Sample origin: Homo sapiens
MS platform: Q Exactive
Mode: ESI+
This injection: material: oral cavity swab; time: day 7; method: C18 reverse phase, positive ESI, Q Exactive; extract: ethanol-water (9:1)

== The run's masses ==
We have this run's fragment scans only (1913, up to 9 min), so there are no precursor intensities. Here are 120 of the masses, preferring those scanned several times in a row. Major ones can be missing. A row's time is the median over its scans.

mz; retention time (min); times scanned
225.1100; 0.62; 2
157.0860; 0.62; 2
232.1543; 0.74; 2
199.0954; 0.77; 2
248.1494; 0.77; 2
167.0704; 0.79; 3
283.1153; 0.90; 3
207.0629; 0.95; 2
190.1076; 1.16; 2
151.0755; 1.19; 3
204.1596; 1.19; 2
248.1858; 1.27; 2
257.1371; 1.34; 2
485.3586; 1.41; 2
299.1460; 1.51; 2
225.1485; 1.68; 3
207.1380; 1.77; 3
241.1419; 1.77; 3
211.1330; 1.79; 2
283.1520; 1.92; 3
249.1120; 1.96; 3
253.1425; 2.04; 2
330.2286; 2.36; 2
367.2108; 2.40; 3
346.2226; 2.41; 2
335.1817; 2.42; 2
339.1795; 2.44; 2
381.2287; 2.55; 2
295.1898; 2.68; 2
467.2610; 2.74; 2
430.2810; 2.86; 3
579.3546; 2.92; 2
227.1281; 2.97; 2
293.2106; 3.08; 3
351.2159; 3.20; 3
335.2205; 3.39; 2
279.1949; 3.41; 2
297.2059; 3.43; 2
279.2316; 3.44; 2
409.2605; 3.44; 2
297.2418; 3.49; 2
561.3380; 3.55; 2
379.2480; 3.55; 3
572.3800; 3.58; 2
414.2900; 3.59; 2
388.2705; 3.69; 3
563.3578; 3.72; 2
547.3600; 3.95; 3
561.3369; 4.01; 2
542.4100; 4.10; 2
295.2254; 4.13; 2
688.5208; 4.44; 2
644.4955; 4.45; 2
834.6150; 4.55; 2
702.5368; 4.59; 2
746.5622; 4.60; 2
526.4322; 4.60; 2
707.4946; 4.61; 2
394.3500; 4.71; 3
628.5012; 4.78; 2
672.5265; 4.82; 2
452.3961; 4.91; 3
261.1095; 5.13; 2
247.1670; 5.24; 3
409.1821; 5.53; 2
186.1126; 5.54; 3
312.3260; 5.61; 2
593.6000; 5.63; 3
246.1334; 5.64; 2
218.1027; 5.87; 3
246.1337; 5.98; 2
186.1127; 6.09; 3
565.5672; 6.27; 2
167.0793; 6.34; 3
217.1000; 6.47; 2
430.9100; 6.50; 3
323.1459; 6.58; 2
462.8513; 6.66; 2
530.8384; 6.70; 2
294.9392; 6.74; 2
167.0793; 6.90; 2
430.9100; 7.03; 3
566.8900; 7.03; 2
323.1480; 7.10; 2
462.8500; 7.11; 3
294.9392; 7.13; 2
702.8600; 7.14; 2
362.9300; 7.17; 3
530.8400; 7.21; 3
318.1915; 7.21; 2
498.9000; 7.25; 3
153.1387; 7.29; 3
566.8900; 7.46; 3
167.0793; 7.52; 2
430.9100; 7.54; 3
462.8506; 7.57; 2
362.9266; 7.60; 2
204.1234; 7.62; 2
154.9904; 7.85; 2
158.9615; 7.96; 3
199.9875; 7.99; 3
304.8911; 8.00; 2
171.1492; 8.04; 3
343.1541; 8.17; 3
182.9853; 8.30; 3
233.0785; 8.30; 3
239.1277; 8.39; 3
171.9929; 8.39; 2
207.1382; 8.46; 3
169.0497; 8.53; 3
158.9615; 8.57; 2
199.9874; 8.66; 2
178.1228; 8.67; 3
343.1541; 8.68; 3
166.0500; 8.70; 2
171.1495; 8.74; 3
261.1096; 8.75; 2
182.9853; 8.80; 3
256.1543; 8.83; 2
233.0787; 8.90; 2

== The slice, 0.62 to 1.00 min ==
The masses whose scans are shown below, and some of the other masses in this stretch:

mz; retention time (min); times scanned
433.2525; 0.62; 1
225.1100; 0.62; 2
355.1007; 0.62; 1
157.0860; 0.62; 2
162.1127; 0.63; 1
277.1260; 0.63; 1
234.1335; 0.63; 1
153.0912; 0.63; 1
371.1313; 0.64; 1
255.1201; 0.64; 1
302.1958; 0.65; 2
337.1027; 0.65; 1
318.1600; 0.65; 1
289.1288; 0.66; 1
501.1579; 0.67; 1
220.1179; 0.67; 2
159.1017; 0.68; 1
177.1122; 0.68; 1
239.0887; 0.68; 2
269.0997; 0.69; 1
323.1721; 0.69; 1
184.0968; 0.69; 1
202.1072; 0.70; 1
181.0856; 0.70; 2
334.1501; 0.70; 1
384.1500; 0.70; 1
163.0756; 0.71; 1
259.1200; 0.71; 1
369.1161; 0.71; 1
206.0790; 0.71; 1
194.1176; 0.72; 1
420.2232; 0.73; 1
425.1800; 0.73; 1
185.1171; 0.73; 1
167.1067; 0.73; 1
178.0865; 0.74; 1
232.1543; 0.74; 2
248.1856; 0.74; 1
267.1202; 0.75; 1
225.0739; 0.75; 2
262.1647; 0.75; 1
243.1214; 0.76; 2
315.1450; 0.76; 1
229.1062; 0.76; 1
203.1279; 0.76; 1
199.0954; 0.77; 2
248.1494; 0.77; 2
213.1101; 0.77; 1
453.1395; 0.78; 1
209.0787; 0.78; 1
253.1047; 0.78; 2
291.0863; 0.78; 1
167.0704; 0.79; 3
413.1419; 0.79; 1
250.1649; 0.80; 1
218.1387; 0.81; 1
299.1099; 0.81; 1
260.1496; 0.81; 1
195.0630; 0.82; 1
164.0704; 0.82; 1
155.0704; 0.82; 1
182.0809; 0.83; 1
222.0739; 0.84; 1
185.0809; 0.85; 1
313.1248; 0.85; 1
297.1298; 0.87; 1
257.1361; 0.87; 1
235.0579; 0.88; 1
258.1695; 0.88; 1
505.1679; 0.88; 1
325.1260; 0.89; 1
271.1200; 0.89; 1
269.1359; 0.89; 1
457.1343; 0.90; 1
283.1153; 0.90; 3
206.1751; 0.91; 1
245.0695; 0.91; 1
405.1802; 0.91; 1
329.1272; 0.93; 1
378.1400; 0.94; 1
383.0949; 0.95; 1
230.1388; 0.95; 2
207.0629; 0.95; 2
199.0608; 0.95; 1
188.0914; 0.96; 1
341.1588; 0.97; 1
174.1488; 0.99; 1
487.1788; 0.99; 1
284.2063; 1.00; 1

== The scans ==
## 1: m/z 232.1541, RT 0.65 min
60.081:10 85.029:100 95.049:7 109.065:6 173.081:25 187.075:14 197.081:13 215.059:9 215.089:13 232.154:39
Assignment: Level 3: CAR 4:0 | C11H21NO4 | [M+H]+.
Annotated peaks: 60.081 C3H10N+ | 85.029 C4H5O2+ | 95.049 C6H7O+ | 109.065 C7H9O+ | 173.081 C8H13O4+ loss of C3H9N | 232.154 C11H22NO4+ (precursor)

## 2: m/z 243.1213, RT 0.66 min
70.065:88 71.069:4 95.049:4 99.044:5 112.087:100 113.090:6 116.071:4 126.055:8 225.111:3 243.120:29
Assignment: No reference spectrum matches. No formula scored well. Fragments with one fitting formula: 112.087 C5H10N3+, 70.065 C4H8N+. Commonly read as 70.065 (proline immonium), though other structures fit.

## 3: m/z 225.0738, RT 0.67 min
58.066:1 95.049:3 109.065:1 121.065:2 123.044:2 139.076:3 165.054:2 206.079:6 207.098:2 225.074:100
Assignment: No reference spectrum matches. No formula scored well. Fragments with one fitting formula: 109.065 C7H9O+, 95.049 C6H7O+, 58.066 C3H8N+.

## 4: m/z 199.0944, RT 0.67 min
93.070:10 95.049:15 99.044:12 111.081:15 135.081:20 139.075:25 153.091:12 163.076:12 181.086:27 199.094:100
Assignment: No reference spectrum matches. No formula scored well.

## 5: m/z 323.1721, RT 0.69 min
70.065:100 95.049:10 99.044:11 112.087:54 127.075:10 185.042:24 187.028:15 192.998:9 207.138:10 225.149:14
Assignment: Best ion formula, uncertain: C15H23N4O4+. This spectrum alone may not be enough to confirm it.
Annotated peaks: 70.065 C4H8N+ | 95.049 C6H7O+ | 99.044 C5H7O2+ | 112.087 C5H10N3+ | 127.075 C7H11O2+ | 207.138 C13H19O2+ | 225.149 C13H21O3+ loss of C2H2N4O

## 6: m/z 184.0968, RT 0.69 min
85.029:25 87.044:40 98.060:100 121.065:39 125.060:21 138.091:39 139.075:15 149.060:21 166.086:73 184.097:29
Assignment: The ion is C9H14NO3+.
Annotated peaks: 85.029 C4H5O2+ loss of C5H9NO | 87.044 C4H7O2+ loss of C5H7NO | 98.060 C5H8NO+ loss of C4H6O2 | 121.065 C8H9O+ loss of CH5NO2 | 125.060 C7H9O2+ loss of C2H5NO | 138.091 C8H12NO+ loss of CH2O2 | 139.075 C8H11O2+ loss of CH3NO | 149.060 C9H9O2+ loss of H2O + NH3 | 166.086 C9H12NO2+ loss of H2O | 184.097 C9H14NO3+ (precursor)

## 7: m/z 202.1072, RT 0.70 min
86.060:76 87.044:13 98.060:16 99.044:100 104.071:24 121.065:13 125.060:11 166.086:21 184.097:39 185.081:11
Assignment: The ion is C9H16NO4+.
Annotated peaks: 86.060 C4H8NO+ | 87.044 C4H7O2+ | 98.060 C5H8NO+ | 99.044 C5H7O2+ | 104.071 C4H10NO2+ loss of C5H6O2 | 121.065 C8H9O+ | 125.060 C7H9O2+ loss of C2H7NO2 | 166.086 C9H12NO2+ loss of 2 H2O | 184.097 C9H14NO3+ loss of H2O | 185.081 C9H13O4+ loss of NH3

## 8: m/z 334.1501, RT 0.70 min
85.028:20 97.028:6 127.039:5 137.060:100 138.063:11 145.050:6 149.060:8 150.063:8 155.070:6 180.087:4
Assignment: C14H20O8, seen as [M+NH4]+. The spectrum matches 2-Hydroxy-4-(2-hydroxyethyl)phenyl-beta-D-glucopyranoside, OCCc1ccc(OC2OC(CO)C(O)C(O)C2O)c(O)c1 (MSI level 2). Regioisomers cannot be ruled out by MS2. Class: Organic oxygen compounds / Organooxygen compounds.
Annotated peaks: 85.028 C4H5O2+ | 127.039 C6H7O3+ | 137.060 C8H9O2+ | 145.050 C6H9O4+ | 155.070 C8H11O3+ | 180.087 C6H14NO5+

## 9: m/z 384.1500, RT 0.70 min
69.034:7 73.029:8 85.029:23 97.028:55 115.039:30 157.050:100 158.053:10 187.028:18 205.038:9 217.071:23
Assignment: Ion C14H26NO11+, likely [M+NH4]+ of C14H22O11; structure open. Class: Organooxygen compounds.
Annotated peaks: 69.034 C4H5O+ | 73.029 C3H5O2+ | 85.029 C4H5O2+ | 97.028 C5H5O2+ | 115.039 C5H7O3+ | 157.050 C7H9O4+ | 217.071 C9H13O6+

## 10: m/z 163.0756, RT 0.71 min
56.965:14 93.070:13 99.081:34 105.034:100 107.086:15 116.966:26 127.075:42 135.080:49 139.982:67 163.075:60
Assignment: Ion C10H11O2+, likely [M+H]+ of C10H10O2; structure open.
Candidates for C10H10O2 [M+H]+, with the chance of each: Benzoylacetone, CC(=O)CC(=O)c1ccccc1 (0.14) | Allyl benzoate, C=CCOC(=O)c1ccccc1 (0.10) | not listed (0.76)
Annotated peaks: 93.070 C7H9+ loss of C3H2O2 | 105.034 C7H5O+ loss of C3H6O | 107.086 C8H11+ loss of C2O2 | 163.075 C10H11O2+ (precursor)

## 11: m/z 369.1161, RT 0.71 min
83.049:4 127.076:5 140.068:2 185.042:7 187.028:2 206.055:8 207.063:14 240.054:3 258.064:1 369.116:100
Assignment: Ion C15H22NaO9+, likely [M+Na]+ of C15H22O9; structure open.
Annotated peaks: 83.049 C5H7O+ | 127.076 C7H11O2+ | 185.042 C6H10NaO5+ | 206.055 C9H11NaO4+• | 207.063 C9H12NaO4+ | 369.116 C15H22NaO9+ (precursor)

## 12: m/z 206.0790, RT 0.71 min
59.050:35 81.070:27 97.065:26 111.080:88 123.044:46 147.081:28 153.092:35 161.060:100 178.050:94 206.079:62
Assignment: The ion is C9H13NNaO3+. This ion alone may not settle the call.
Annotated peaks: 59.050 C3H7O+ | 81.070 C6H9+ | 97.065 C6H9O+ | 111.080 C7H11O+ loss of C2H2NNaO2 | 123.044 C7H7O2+ loss of C2H6NNaO | 153.092 C9H13O2+ loss of NNaO | 206.079 C9H13NNaO3+ (precursor)

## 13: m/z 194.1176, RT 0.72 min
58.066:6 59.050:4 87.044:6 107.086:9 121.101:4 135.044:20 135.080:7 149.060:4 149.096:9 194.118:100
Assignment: The ion is C11H16NO2+.
Annotated peaks: 58.066 C3H8N+ | 59.050 C3H7O+ | 87.044 C4H7O2+ | 107.086 C8H11+ loss of C3H5NO2 | 121.101 C9H13+ loss of C2H3NO2 | 135.044 C8H7O2+ loss of C3H9N | 149.060 C9H9O2+ loss of C2H7N | 149.096 C10H13O+ loss of CH3NO | 194.118 C11H16NO2+ (precursor)

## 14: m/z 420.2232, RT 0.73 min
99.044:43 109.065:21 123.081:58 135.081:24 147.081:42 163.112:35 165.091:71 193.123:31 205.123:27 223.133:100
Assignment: Ion C19H34NO9+, likely [M+NH4]+ of C19H30O9; structure open.
Annotated peaks: 99.044 C5H7O2+ | 109.065 C7H9O+ | 147.081 C10H11O+ | 163.112 C11H15O+ | 165.091 C10H13O2+ | 193.123 C12H17O2+ | 205.123 C13H17O2+ | 223.133 C13H19O3+

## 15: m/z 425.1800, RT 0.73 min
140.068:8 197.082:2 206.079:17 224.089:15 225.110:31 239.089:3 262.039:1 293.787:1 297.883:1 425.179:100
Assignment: Appears at about the same time as scan 14, and the two masses fit one molecule, C19H30O9, as [M+NH4]+ there and [M+Na]+ here. The ion is then C19H30NaO9+.
Annotated peaks: 197.082 C10H13O4+ | 225.110 C10H18NaO4+ | 239.089 C10H16NaO5+ | 425.179 C19H30NaO9+ (precursor)

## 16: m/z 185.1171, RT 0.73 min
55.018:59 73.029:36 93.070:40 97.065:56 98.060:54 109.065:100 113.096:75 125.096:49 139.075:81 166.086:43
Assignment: The ion is C10H17O3+.
Annotated peaks: 55.018 C3H3O+ | 73.029 C3H5O2+ | 93.070 C7H9+ loss of C3H8O3 | 97.065 C6H9O+ loss of C4H8O2 | 109.065 C7H9O+ loss of C3H8O2 | 113.096 C7H13O+ loss of C3H4O2 | 139.075 C8H11O2+ loss of C2H6O

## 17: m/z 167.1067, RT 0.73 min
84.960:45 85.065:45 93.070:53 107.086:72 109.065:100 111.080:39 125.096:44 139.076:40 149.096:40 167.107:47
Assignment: The ion is C10H15O2+.
Annotated peaks: 85.065 C5H9O+ loss of C5H6O | 93.070 C7H9+ loss of C3H6O2 | 107.086 C8H11+ loss of C2H4O2 | 109.065 C7H9O+ loss of C3H6O | 111.080 C7H11O+ loss of C3H4O | 139.076 C8H11O2+ loss of C2H4 | 149.096 C10H13O+ loss of H2O | 167.107 C10H15O2+ (precursor)

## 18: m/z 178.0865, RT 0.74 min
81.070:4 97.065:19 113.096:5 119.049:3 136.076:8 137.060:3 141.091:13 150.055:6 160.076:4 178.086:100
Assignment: The ion is C10H12NO2+.
Annotated peaks: 81.070 C6H9+ loss of C4H3NO2 | 97.065 C6H9O+ loss of C4H3NO | 119.049 C8H7O+ loss of C2H5NO | 136.076 C8H10NO+ loss of C2H2O | 137.060 C8H9O2+ loss of C2H3N | 150.055 C8H8NO2+ loss of C2H4 | 160.076 C10H10NO+ loss of H2O | 178.086 C10H12NO2+ (precursor)

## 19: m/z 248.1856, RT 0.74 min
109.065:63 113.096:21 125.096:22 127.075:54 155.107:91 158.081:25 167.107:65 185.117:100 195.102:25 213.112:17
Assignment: Ion C12H26NO4+, likely [M+NH4]+ of C12H22O4; structure open.
Annotated peaks: 109.065 C7H9O+ | 113.096 C7H13O+ | 127.075 C7H11O2+ | 155.107 C9H15O2+ | 167.107 C10H15O2+ | 185.117 C10H17O3+

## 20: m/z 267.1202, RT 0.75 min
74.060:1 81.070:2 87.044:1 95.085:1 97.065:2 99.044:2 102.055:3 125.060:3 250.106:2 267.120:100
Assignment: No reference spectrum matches. No formula scored well. Fragments with one fitting formula: 125.060 C7H9O2+, 102.055 C4H8NO2+, 95.085 C7H11+, 87.044 C4H7O2+, 81.070 C6H9+, 74.060 C3H8NO+.

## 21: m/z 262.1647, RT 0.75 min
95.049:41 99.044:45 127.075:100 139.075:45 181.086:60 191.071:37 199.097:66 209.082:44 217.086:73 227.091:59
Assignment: Best ion formula, uncertain: C12H24NO5+.
Annotated peaks: 95.049 C6H7O+ | 99.044 C5H7O2+ | 127.075 C7H11O2+ | 139.075 C8H11O2+ | 181.086 C10H13O3+ | 199.097 C10H15O4+

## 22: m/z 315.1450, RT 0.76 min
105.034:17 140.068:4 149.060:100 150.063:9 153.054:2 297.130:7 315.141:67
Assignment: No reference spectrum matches. Candidate ion formulas, none certain: C15H23O7+ 0.19.

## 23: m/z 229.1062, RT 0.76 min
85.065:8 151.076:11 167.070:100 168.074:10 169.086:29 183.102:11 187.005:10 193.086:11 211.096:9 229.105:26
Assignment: Ion C11H17O5+, likely [M+H]+ of C11H16O5; structure open. This scan alone may not settle the call.
Annotated peaks: 85.065 C5H9O+ | 151.076 C9H11O2+ loss of C2H6O3 | 167.070 C9H11O3+ loss of C2H6O2 | 169.086 C9H13O3+ loss of C2H4O2 | 183.102 C10H15O3+ loss of CH2O2 | 193.086 C11H13O3+ loss of 2 H2O | 211.096 C11H15O4+ loss of H2O | 229.105 C11H17O5+ (precursor)

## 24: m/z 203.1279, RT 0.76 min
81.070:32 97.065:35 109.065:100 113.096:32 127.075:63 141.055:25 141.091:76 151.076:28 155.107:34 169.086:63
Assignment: Ion C10H19O4+, likely [M+H]+ of C10H18O4; structure open.
Annotated peaks: 81.070 C6H9+ | 97.065 C6H9O+ | 109.065 C7H9O+ | 113.096 C7H13O+ loss of C3H6O3 | 127.075 C7H11O2+ loss of C3H8O2 | 141.055 C7H9O3+ | 141.091 C8H13O2+ loss of C2H6O2 | 151.076 C9H11O2+ | 155.107 C9H15O2+ loss of CH4O2 | 169.086 C9H13O3+

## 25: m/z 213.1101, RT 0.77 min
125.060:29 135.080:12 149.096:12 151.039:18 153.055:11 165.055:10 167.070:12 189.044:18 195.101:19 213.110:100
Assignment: Best ion formula, uncertain: C9H18NaO4+. This spectrum alone may not be enough to confirm it.

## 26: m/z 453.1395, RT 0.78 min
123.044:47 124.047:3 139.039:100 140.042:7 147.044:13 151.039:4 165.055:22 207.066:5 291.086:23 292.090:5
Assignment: [M+H]+ of C21H24O11; a weak lead is Catechin 7-O-glucopyranoside, OCC1OC(Oc2cc(O)c3c(c2)OC(c2ccc(O)c(O)c2)C(O)C3)C(O)C(O)C1O or something close to it. Class: Flavonoids.
Annotated peaks: 123.044 C7H7O2+ | 139.039 C7H7O3+ | 147.044 C9H7O2+ | 151.039 C8H7O3+ | 165.055 C9H9O3+ | 207.066 C11H11O4+ | 291.086 C15H15O6+

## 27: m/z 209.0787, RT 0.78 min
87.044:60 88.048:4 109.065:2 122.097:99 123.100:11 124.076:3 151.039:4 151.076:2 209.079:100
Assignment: Best ion formula, uncertain: C9H14NaO4+. This ion alone may not settle the call.

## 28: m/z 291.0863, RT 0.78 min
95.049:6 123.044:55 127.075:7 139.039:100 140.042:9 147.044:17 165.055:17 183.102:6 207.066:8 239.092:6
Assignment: Level 3: C15H14O6 | [M+H]+ | epicatechin or isomer | c1(O)cc(O)c2c(c1)OC(c1ccc(O)c(O)c1)C(O)C2 The isomer 3`,4,4`,5,7-Pentahydroxyflavan (Oc1cc(O)c2c(c1)OC(c1ccc(O)c(O)c1)CC2O) fits about as well. Compound class: Flavonoids.
Annotated peaks: 95.049 C6H7O+ | 123.044 C7H7O2+ | 139.039 C7H7O3+ | 147.044 C9H7O2+ | 165.055 C9H9O3+ | 207.066 C11H11O4+ loss of C4H4O2

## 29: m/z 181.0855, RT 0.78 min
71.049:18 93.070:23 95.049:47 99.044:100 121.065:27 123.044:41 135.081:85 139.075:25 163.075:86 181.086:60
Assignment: The ion is C10H13O3+.
Annotated peaks: 71.049 C4H7O+ | 93.070 C7H9+ loss of C3H4O3 | 95.049 C6H7O+ loss of C4H6O2 | 99.044 C5H7O2+ loss of C5H6O | 121.065 C8H9O+ loss of C2H4O2 | 123.044 C7H7O2+ loss of C3H6O | 139.075 C8H11O2+ loss of C2H2O | 163.075 C10H11O2+ loss of H2O | 181.086 C10H13O3+ (precursor)

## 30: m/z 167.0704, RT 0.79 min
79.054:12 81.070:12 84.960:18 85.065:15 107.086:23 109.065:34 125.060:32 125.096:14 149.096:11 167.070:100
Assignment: The ion is C9H11O3+.
Annotated peaks: 79.054 C6H7+ loss of C3H4O3 | 81.070 C6H9+ loss of C3H2O3 | 85.065 C5H9O+ loss of C4H2O2 | 109.065 C7H9O+ loss of C2H2O2 | 125.060 C7H9O2+ loss of C2H2O | 167.070 C9H11O3+ (precursor)

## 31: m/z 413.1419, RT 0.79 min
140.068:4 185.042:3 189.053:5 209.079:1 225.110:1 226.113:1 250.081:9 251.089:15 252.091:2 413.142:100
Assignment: Ion C17H26NaO10+, likely [M+Na]+ of C17H26O10; structure open.
Candidates for C17H26O10 [M+Na]+, with the chance of each: COc1cc(CC(O)CO)cc(OC)c1OC1OC(CO)C(O)C(O)C1O (0.48) | not listed (0.52)
Annotated peaks: 185.042 C6H10NaO5+ | 189.053 C9H10NaO3+ | 209.079 C9H14NaO4+ | 225.110 C10H18NaO4+ | 250.081 C11H15NaO5+• | 251.089 C11H16NaO5+ | 413.142 C17H26NaO10+ (precursor)

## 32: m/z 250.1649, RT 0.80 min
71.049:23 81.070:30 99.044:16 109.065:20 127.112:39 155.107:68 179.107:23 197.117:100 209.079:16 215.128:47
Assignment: Ion C11H24NO5+, likely [M+NH4]+ of C11H20O5; structure open.
Annotated peaks: 71.049 C4H7O+ | 81.070 C6H9+ | 99.044 C5H7O2+ | 109.065 C7H9O+ | 127.112 C8H15O+ | 155.107 C9H15O2+ | 179.107 C11H15O2+ | 197.117 C11H17O3+ loss of 2 H2O + NH3 | 215.128 C11H19O4+ loss of H2O + NH3

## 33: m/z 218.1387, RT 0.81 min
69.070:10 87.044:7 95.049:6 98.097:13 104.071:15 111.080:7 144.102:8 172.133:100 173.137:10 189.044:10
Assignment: The ion is C10H20NO4+. Class: Carboxylic acids and derivatives.
Annotated peaks: 69.070 C5H9+ | 87.044 C4H7O2+ | 95.049 C6H7O+ | 98.097 C6H12N+ | 104.071 C4H10NO2+ | 111.080 C7H11O+ | 144.102 C7H14NO2+ loss of C3H6O2 | 172.133 C9H18NO2+ loss of CH2O2

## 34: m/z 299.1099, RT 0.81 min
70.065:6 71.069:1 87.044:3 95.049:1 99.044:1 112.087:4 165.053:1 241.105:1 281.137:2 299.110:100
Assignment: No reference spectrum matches. Candidate ion formulas, none certain: C10H15N6O5+ 0.39. Fragments with one fitting formula: 112.087 C5H10N3+, 95.049 C6H7O+, 87.044 C4H7O2+, 70.065 C4H8N+. Commonly read as 70.065 (proline immonium), though other structures fit.

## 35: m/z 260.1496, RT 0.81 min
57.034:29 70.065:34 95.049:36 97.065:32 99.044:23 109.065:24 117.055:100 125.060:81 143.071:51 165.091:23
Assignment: Best ion formula, uncertain: C12H22NO5+.
Annotated peaks: 57.034 C3H5O+ | 95.049 C6H7O+ | 97.065 C6H9O+ | 99.044 C5H7O2+ | 109.065 C7H9O+ | 117.055 C5H9O3+ | 125.060 C7H9O2+ | 143.071 C7H11O3+ | 165.091 C10H13O2+

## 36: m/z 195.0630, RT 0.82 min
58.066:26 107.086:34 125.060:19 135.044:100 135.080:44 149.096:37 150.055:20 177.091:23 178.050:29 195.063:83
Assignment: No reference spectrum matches. No formula scored well. Fragments with one fitting formula: 125.060 C7H9O2+, 58.066 C3H8N+.

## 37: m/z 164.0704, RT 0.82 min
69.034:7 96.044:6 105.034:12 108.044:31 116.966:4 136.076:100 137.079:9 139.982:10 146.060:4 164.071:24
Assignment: The ion is C9H10NO2+.
Annotated peaks: 69.034 C4H5O+ loss of C5H5NO | 96.044 C5H6NO+ loss of C4H4O | 105.034 C7H5O+ loss of C2H5NO | 108.044 C6H6NO+ loss of C3H4O | 136.076 C8H10NO+ loss of CO | 164.071 C9H10NO2+ (precursor)

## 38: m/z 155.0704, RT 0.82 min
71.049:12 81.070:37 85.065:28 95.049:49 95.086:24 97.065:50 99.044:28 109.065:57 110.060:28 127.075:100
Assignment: The ion is C8H11O3+.
Annotated peaks: 71.049 C4H7O+ loss of C4H4O2 | 81.070 C6H9+ loss of C2H2O3 | 85.065 C5H9O+ loss of C3H2O2 | 95.049 C6H7O+ loss of C2H4O2 | 97.065 C6H9O+ loss of C2H2O2 | 99.044 C5H7O2+ loss of C3H4O | 109.065 C7H9O+ loss of CH2O2 | 127.075 C7H11O2+ loss of CO

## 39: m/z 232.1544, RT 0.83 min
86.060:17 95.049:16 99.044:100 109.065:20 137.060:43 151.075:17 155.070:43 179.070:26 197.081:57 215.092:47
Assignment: Ion C11H22NO4+, likely [M+NH4]+ of C11H18O4; structure open.
Annotated peaks: 95.049 C6H7O+ | 99.044 C5H7O2+ | 109.065 C7H9O+ | 137.060 C8H9O2+ | 151.075 C9H11O2+ | 155.070 C8H11O3+

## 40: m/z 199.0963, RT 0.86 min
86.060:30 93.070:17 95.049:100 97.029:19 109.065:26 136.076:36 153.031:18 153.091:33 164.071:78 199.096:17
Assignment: Ion C10H15O4+, likely [M+H]+ of C10H14O4; structure open.
Annotated peaks: 93.070 C7H9+ | 95.049 C6H7O+ | 97.029 C5H5O2+ | 109.065 C7H9O+ loss of C3H6O3 | 153.091 C9H13O2+ loss of CH2O2 | 199.096 C10H15O4+ (precursor)

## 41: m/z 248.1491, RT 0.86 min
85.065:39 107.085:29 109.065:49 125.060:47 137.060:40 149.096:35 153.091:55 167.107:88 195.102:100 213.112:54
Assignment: Ion C11H22NO5+, likely [M+NH4]+ of C11H18O5; structure open.
Annotated peaks: 85.065 C5H9O+ | 107.085 C8H11+ | 109.065 C7H9O+ | 125.060 C7H9O2+ | 137.060 C8H9O2+ | 149.096 C10H13O+ | 153.091 C9H13O2+ | 167.107 C10H15O2+ | 195.102 C11H15O3+ loss of 2 H2O + NH3 | 213.112 C11H17O4+ loss of H2O + NH3

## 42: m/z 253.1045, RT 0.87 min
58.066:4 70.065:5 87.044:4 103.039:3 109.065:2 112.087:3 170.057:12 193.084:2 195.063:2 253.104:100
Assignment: Appears at about the same time as scan 41, and together they fit one molecule, C11H18O5, as [M+NH4]+ there and [M+Na]+ here. From this scan alone: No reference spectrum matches. No formula scored well. Neutral losses: C2H4O2 to 193.084. Fragments with one fitting formula: 112.087 C5H10N3+, 103.039 C4H7O3+, 87.044 C4H7O2+, 70.065 C4H8N+, 58.066 C3H8N+. Commonly read as 70.065 (proline immonium), though other structures fit.

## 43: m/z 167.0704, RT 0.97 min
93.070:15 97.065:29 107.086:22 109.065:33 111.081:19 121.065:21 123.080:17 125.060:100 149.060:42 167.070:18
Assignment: The ion is C9H11O3+.
Annotated peaks: 93.070 C7H9+ loss of C2H2O3 | 97.065 C6H9O+ loss of C3H2O2 | 109.065 C7H9O+ loss of C2H2O2 | 111.081 C7H11O+ loss of C2O2 | 121.065 C8H9O+ loss of CH2O2 | 125.060 C7H9O2+ loss of C2H2O | 149.060 C9H9O2+ loss of H2O | 167.070 C9H11O3+ (precursor)

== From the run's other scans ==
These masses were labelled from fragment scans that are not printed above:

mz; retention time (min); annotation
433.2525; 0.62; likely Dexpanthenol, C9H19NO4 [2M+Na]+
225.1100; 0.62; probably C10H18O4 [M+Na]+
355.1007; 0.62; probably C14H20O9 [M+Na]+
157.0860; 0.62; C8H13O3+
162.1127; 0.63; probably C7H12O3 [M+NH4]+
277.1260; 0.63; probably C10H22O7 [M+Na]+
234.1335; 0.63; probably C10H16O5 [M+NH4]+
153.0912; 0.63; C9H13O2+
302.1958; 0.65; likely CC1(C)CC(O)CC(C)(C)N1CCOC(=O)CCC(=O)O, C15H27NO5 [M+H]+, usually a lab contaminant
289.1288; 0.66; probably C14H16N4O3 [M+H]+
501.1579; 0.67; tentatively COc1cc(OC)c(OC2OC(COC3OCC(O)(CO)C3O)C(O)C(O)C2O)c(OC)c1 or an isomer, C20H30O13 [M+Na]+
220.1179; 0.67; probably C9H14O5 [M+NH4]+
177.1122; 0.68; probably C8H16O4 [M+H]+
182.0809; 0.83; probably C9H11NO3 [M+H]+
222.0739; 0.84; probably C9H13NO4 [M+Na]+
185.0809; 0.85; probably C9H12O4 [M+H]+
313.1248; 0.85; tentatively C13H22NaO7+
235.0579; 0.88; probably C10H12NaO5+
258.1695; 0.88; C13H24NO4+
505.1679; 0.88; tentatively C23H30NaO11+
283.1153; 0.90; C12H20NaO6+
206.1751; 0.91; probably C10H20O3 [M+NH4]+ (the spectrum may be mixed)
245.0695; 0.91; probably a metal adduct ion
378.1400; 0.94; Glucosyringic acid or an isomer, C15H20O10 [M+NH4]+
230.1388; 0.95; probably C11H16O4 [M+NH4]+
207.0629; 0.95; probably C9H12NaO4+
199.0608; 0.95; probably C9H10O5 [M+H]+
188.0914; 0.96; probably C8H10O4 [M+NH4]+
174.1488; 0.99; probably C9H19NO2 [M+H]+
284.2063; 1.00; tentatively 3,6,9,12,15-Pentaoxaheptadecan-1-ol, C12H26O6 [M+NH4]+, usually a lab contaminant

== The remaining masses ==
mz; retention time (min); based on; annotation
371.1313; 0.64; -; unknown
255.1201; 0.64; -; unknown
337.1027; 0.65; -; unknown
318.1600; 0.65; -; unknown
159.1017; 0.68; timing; probably [M+H-H2O]+ of the molecule that gives 177.1122 (C8H16O4)
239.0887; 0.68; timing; probably [M+Na]+ of the molecule that gives 234.1335 (C10H16O5)
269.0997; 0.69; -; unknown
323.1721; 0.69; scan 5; tentatively C15H23N4O4+
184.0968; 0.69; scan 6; C9H14NO3+
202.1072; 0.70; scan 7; C9H16NO4+
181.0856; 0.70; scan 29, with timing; probably [M+H-H2O]+ of the molecule that gives 199.0954 (C10H14O4)
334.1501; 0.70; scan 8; putatively 2-Hydroxy-4-(2-hydroxyethyl)phenyl-beta-D-glucopyranoside or an isomer, C14H20O8 [M+NH4]+
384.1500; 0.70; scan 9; probably C14H22O11 [M+NH4]+
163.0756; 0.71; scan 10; probably C10H10O2 [M+H]+
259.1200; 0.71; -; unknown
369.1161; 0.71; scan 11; probably C15H22O9 [M+Na]+
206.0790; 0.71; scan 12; probably C9H13NNaO3+
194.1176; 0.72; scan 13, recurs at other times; C11H16NO2+ (perhaps background, or a peak's tail)
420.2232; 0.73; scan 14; probably C19H30O9 [M+NH4]+
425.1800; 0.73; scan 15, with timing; probably [M+Na]+ of the molecule that gives 420.2232 (C19H30O9)
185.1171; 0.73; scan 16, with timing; probably [M+H-H2O]+ of the molecule that gives 203.1279 (C10H18O4)
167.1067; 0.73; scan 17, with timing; probably [M+H-2H2O]+ of the molecule that gives 203.1279 (C10H18O4)
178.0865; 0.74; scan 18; C10H12NO2+
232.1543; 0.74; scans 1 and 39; CAR 4:0, C11H21NO4 [M+H]+
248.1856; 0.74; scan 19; probably C12H22O4 [M+NH4]+
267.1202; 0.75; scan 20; unknown
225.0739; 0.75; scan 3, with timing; probably [M+Na]+ of the molecule that gives 220.1179 (C9H14O5)
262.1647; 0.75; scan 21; tentatively C12H24NO5+
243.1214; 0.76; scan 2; unknown
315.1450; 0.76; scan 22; unknown
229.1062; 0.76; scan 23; probably C11H16O5 [M+H]+
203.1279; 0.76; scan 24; probably C10H18O4 [M+H]+
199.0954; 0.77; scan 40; probably C10H14O4 [M+H]+
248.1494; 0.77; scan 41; probably C11H18O5 [M+NH4]+
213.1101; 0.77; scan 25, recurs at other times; tentatively C9H18NaO4+ (perhaps background, or a peak's tail)
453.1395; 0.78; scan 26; tentatively Catechin 7-O-glucopyranoside or an isomer, C21H24O11 [M+H]+
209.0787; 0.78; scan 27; tentatively C9H14NaO4+
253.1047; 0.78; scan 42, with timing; probably [M+Na]+ of the molecule that gives 248.1494 (C11H18O5)
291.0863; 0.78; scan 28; tentatively epicatechin or an isomer, C15H14O6 [M+H]+
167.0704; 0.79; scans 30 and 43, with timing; probably [M+H-H2O]+ of the molecule that gives 185.0809 (C9H12O4)
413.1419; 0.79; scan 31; probably C17H26O10 [M+Na]+
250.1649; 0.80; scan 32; probably C11H20O5 [M+NH4]+
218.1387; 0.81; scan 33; C10H20NO4+
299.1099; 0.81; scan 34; unknown
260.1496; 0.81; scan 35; tentatively C12H22NO5+
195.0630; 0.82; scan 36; unknown
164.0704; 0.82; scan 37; C9H10NO2+
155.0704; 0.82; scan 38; C8H11O3+
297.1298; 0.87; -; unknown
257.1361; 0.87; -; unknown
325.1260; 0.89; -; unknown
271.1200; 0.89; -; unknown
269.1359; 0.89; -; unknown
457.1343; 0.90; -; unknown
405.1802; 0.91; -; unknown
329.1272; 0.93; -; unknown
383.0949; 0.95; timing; probably [M+Na]+ of the molecule that gives 378.1400 (Glucosyringic acid or an isomer)
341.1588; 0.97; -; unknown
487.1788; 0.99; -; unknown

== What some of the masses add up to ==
- At 0.63 min, 2 masses probably come from one molecule, C10H16O5: 234.1335 [M+NH4]+ and 239.0887 [M+Na]+.
- At 0.67 min, 2 masses probably come from one molecule, C9H14O5: 220.1179 [M+NH4]+ and 225.0739 [M+Na]+.
- At 0.68 min, 2 masses probably come from one molecule, C8H16O4: 177.1122 [M+H]+ and 159.1017 [M+H-H2O]+.
- At 0.73 min, 2 masses probably come from one molecule, C19H30O9: 420.2232 [M+NH4]+ and 425.1800 [M+Na]+.
- At 0.76 min, 3 masses probably come from one molecule, C10H18O4: 203.1279 [M+H]+, 185.1171 [M+H-H2O]+ and 167.1067 [M+H-2H2O]+.
- At 0.77 min, 2 masses probably come from one molecule, C10H14O4: 199.0954 [M+H]+ and 181.0856 [M+H-H2O]+.
- At 0.77 min, 2 masses probably come from one molecule, C11H18O5: 248.1494 [M+NH4]+ and 253.1047 [M+Na]+.
- At 0.85 min, 2 masses probably come from one molecule, C9H12O4: 185.0809 [M+H]+ and 167.0704 [M+H-H2O]+.
- At 0.94 min, 2 masses probably come from one molecule, Glucosyringic acid or an isomer (C15H20O10): 378.1400 [M+NH4]+ and 383.0949 [M+Na]+.